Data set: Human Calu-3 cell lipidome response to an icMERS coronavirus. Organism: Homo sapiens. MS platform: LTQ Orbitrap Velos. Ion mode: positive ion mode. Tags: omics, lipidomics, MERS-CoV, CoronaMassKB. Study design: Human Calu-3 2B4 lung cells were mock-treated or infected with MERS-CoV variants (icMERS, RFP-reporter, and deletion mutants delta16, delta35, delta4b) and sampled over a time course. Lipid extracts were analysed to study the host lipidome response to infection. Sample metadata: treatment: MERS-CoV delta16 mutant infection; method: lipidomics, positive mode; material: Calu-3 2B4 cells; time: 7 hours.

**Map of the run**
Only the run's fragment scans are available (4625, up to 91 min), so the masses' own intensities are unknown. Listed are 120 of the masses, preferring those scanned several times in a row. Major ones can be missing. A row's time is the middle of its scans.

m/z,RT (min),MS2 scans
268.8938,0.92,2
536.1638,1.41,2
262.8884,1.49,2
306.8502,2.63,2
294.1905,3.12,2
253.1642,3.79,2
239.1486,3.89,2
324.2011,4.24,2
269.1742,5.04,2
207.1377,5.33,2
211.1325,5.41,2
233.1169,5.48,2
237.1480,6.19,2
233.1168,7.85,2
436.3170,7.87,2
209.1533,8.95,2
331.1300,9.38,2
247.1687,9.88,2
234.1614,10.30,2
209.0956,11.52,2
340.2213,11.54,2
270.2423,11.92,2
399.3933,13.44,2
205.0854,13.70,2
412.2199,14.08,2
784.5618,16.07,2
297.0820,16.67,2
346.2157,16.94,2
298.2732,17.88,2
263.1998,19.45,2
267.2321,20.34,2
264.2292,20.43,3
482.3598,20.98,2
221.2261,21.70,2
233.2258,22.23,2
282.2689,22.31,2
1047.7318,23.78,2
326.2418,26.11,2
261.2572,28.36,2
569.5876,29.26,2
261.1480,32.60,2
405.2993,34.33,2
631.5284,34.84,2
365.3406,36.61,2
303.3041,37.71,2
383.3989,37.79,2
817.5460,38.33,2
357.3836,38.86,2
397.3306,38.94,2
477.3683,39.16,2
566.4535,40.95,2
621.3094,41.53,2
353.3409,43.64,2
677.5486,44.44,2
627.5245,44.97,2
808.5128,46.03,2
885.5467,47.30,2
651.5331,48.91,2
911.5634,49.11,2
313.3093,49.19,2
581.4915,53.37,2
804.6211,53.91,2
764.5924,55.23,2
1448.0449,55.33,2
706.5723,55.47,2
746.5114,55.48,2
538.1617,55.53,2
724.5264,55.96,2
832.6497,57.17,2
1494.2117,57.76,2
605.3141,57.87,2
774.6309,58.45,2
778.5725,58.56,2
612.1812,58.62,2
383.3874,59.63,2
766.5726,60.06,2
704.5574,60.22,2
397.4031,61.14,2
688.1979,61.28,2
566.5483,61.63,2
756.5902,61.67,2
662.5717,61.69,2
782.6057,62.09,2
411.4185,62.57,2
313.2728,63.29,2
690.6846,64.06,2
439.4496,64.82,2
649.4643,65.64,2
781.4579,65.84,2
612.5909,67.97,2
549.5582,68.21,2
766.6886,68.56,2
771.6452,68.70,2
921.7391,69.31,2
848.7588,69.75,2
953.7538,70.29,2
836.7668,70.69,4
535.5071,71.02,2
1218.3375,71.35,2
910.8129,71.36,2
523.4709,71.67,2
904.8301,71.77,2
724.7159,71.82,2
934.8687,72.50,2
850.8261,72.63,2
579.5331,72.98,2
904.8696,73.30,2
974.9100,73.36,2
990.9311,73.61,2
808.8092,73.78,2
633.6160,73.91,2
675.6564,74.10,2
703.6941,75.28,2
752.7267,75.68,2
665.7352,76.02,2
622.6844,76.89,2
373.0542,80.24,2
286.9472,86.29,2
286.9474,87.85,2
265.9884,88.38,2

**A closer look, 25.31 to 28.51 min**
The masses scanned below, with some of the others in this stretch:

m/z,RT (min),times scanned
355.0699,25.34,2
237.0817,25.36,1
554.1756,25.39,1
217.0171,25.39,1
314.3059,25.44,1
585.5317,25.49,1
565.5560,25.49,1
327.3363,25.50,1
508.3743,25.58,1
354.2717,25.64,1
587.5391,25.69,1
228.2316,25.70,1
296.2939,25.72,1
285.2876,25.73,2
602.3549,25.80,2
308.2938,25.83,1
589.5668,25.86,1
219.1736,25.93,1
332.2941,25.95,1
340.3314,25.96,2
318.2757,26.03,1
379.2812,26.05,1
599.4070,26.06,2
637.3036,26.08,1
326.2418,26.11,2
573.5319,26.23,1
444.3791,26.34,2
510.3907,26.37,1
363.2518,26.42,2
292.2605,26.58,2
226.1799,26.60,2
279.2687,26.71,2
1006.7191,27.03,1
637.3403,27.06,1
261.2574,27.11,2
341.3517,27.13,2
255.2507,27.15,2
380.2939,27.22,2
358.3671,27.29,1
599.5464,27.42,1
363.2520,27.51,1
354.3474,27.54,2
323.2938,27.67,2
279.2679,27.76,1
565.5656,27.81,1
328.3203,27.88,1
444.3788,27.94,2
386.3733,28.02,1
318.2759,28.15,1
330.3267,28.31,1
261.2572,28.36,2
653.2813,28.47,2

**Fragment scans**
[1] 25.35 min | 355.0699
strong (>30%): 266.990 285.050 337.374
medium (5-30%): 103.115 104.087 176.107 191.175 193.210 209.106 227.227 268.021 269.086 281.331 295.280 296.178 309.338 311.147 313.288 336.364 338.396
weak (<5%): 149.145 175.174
Reads as siloxane background ion. A better scan would help confirm this. Confidence 0.93.

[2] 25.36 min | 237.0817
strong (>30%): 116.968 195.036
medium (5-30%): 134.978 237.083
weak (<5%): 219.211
Reads as inorganic or metal-containing ion. Confidence 0.93.

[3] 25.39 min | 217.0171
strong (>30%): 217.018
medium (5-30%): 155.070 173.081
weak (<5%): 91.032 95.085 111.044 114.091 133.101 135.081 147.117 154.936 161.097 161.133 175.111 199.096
By mass alone: 111.044 C6H7O2+.

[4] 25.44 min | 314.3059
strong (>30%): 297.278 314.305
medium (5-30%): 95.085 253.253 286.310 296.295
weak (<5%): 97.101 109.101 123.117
[M+H]+, C19H39NO2, CCCCCCCCCCCCCCCCC(=O)NCCO, Heptadecanoyl Ethanolamide [level 2] Shorthand NAE 17:0. The spectrum does not place double bonds or branches.
Annotated peaks:
- m/z 314.305 C19H40NO2+ precursor
- m/z 297.278 C19H37O2+ (loss of NH3)
- m/z 296.295 C19H38NO+ (loss of H2O)
- m/z 253.253 C17H33O+ (loss of C2H7NO)
- m/z 123.117 C9H15+
- m/z 109.101 C8H13+
- m/z 97.101 C7H13+
- m/z 95.085 C7H11+

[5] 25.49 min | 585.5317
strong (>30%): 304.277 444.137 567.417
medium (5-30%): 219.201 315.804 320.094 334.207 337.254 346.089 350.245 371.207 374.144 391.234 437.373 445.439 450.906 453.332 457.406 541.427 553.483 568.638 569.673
Ion formula C36H70N2NaO2+; adduct and structure open. Another ion of the same compound would help confirm this. Much of the strong signal is not assigned to this ion.

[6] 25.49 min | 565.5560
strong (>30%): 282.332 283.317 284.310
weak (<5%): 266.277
Tentative composition C36H71N2O2+. What was isolated is the M+2 isotope of that ion.

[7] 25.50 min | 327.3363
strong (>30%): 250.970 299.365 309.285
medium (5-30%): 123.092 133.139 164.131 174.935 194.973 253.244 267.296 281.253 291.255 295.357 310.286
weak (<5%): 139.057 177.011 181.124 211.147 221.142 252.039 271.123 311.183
Ion formula C20H43N2O+; adduct and structure open. A better scan would help confirm this. Much of the strong signal is not assigned to this ion.

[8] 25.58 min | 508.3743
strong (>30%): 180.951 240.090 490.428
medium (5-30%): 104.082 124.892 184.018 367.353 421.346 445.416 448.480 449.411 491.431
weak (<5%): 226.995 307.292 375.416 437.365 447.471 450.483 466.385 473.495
Tentative composition C26H55NO6P+.

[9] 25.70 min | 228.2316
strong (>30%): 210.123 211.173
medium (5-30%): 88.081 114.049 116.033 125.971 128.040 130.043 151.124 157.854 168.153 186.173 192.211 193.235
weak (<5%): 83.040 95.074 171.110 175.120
Tentative composition C14H30NO+. Much of the strong signal is not assigned to this ion.

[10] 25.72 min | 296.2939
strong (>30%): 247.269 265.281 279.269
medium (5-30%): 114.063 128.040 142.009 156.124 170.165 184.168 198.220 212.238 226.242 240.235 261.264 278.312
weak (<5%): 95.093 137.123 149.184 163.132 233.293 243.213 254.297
Tentative composition C19H38NO+. Much of the strong signal is not assigned to this ion.

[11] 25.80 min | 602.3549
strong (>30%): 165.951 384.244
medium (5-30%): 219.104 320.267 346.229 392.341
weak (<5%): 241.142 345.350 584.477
[M+Na]+ of C34H49N3O5, probably Cn1c(=O)n(Cc2cc(C(C)(C)C)c(O)c(C(C)(C)C)c2)c(=O)n(Cc2cc(C(C)(C)C)c(O)c(C(C)(C)C)c2)c1=O. A better scan would help confirm this. Confidence 0.73.
Possible structures for C34H49N3O5 [M+Na]+ (probability):
- Cn1c(=O)n(Cc2cc(C(C)(C)C)c(O)c(C(C)(C)C)c2)c(=O)n(Cc2cc(C(C)(C)C)c(O)c(C(C)(C)C)c2)c1=O, p=0.73
- none of these, p=0.27
Annotated peaks:
- m/z 384.244 C26H30N3+
- m/z 320.267 C17H35N3NaO+

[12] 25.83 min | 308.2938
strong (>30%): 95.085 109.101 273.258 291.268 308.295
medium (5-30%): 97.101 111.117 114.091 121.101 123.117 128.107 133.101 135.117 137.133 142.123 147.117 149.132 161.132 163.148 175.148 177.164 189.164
Probably FA 20:2 amide, C20H37NO, as [M+H]+. Confidence 0.88.
Annotated peaks:
- m/z 308.295 C20H38NO+ precursor
- m/z 291.268 C20H35O+ (loss of NH3)
- m/z 273.258 C20H33+ (loss of H2O + NH3)
- m/z 177.164 C13H21+ (loss of C7H17NO)
- m/z 163.148 C12H19+ (loss of C8H19NO)
- m/z 161.132 C12H17+
- m/z 149.132 C11H17+ (loss of C9H21NO)
- m/z 147.117 C11H15+
- m/z 142.123 C8H16NO+ (loss of C12H22)
- m/z 137.133 C10H17+ (loss of C10H21NO)
- m/z 135.117 C10H15+ (loss of C10H23NO)
- m/z 133.101 C10H13+
- m/z 128.107 C7H14NO+ (loss of C13H24)
- m/z 123.117 C9H15+ (loss of C11H23NO)
- m/z 121.101 C9H13+ (loss of C11H25NO)
- m/z 114.091 C6H12NO+ (loss of C14H26)
- m/z 111.117 C8H15+ (loss of C12H23NO)
- m/z 109.101 C8H13+ (loss of C12H25NO)
- m/z 97.101 C7H13+
- m/z 95.085 C7H11+

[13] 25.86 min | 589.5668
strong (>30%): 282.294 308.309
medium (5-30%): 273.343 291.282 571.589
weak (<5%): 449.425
Tentative composition C38H73N2O2+. A better scan would help confirm this.

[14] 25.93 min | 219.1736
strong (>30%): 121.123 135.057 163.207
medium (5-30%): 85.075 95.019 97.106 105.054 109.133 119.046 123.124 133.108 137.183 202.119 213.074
Tentative composition C15H23O+. A better scan would help confirm this. Much of the strong signal is not assigned to this ion.

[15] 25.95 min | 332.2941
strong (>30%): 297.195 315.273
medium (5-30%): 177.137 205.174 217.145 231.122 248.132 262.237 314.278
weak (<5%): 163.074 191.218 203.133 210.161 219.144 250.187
Ion formula C22H38NO+; adduct and structure open. A better scan would help confirm this. Much of the strong signal is not assigned to this ion.

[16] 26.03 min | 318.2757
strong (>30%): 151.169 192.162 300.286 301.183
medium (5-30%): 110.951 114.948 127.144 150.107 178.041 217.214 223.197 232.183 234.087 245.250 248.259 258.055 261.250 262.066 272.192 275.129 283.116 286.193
Tentative composition C19H37NNaO+. Another ion of the same compound would help confirm this. Much of the strong signal is not assigned to this ion.

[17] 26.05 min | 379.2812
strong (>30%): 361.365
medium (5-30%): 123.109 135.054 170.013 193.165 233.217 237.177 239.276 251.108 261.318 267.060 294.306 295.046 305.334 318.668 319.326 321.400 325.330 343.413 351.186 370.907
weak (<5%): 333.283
Tentative composition C21H40NaO4+. Another ion of the same compound would help confirm this. Much of the strong signal is not assigned to this ion.

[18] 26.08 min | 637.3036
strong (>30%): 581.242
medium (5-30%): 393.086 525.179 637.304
Losses from the precursor: C4H8 to 581.242. Tentative formulas, best first: C33H49O10S+, score 0.16.

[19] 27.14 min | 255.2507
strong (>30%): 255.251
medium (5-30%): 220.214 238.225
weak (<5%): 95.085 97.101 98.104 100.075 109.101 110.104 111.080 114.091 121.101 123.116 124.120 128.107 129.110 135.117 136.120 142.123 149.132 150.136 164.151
Ion formula C16H32NO+; adduct and structure open. What was isolated is the M+1 isotope of that ion.

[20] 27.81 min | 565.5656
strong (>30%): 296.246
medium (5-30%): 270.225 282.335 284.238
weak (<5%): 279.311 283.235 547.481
Tentative composition C36H73N2O2+. A better scan would help confirm this.

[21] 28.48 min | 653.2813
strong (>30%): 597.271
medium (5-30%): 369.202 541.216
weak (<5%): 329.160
Formula C36H39F3N2O6 ([M+H]+), rings plus double bonds: 17. No structure assigned.
Annotated peaks:
- m/z 597.271 C34H38F3NO5+•
- m/z 541.216 C29H31F2N2O6+ (loss of C7H9F)

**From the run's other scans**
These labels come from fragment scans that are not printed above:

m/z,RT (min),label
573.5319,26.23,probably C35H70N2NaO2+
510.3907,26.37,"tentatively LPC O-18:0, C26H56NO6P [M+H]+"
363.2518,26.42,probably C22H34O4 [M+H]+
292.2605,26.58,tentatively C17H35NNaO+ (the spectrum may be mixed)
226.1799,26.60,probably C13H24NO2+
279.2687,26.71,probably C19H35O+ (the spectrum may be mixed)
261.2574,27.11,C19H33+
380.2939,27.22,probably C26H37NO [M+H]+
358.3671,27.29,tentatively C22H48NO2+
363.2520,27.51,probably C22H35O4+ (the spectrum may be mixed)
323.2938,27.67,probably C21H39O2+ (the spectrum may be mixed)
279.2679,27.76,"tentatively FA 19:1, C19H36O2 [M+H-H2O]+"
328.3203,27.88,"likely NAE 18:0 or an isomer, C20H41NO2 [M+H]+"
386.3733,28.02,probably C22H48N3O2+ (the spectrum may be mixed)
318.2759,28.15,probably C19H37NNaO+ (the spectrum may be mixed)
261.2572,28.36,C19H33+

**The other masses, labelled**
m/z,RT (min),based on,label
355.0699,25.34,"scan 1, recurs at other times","probably a siloxane background ion (perhaps background, or a peak's tail)"
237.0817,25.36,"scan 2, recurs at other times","probably an inorganic or metal-containing ion (perhaps background, or a peak's tail)"
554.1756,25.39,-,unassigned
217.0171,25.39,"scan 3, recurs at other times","unassigned (perhaps background, or a peak's tail)"
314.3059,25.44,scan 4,"putatively Heptadecanoyl Ethanolamide or an isomer, C19H39NO2 [M+H]+"
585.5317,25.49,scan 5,probably C36H70N2NaO2+ (the spectrum may be mixed)
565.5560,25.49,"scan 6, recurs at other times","perhaps an isotope peak of C36H71N2O2+ (perhaps background, or a peak's tail)"
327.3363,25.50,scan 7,probably C20H43N2O+ (the spectrum may be mixed)
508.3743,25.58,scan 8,tentatively C26H55NO6P+
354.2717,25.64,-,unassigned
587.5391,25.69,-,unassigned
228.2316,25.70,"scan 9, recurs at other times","tentatively C14H30NO+ (the spectrum may be mixed) (perhaps background, or a peak's tail)"
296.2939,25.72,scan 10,tentatively C19H38NO+ (the spectrum may be mixed)
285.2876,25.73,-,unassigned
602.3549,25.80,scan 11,"likely Cn1c(=O)n(Cc2cc(C(C)(C)C)c(O)c(C(C)(C)C)c2)c(=O)n(Cc2cc(C(C)(C)C)c(O)c(C(C)(C)C)c2)c1=O, C34H49N3O5 [M+Na]+, usually a lab contaminant"
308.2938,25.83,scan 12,"likely FA 20:2 amide, C20H37NO [M+H]+"
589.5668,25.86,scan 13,tentatively C38H73N2O2+
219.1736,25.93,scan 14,tentatively C15H23O+ (the spectrum may be mixed)
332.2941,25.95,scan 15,probably C22H38NO+ (the spectrum may be mixed)
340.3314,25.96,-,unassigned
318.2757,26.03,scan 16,tentatively C19H37NNaO+ (the spectrum may be mixed)
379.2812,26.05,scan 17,tentatively C21H40NaO4+ (the spectrum may be mixed)
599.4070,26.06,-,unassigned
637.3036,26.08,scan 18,unassigned
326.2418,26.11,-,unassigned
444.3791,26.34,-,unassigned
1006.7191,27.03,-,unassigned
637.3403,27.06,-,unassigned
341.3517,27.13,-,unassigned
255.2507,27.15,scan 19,perhaps an isotope peak of C16H32NO+
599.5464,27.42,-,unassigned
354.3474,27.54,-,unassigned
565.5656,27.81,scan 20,tentatively C36H73N2O2+
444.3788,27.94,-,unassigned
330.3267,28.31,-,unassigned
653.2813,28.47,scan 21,probably C36H39F3N2O6 [M+H]+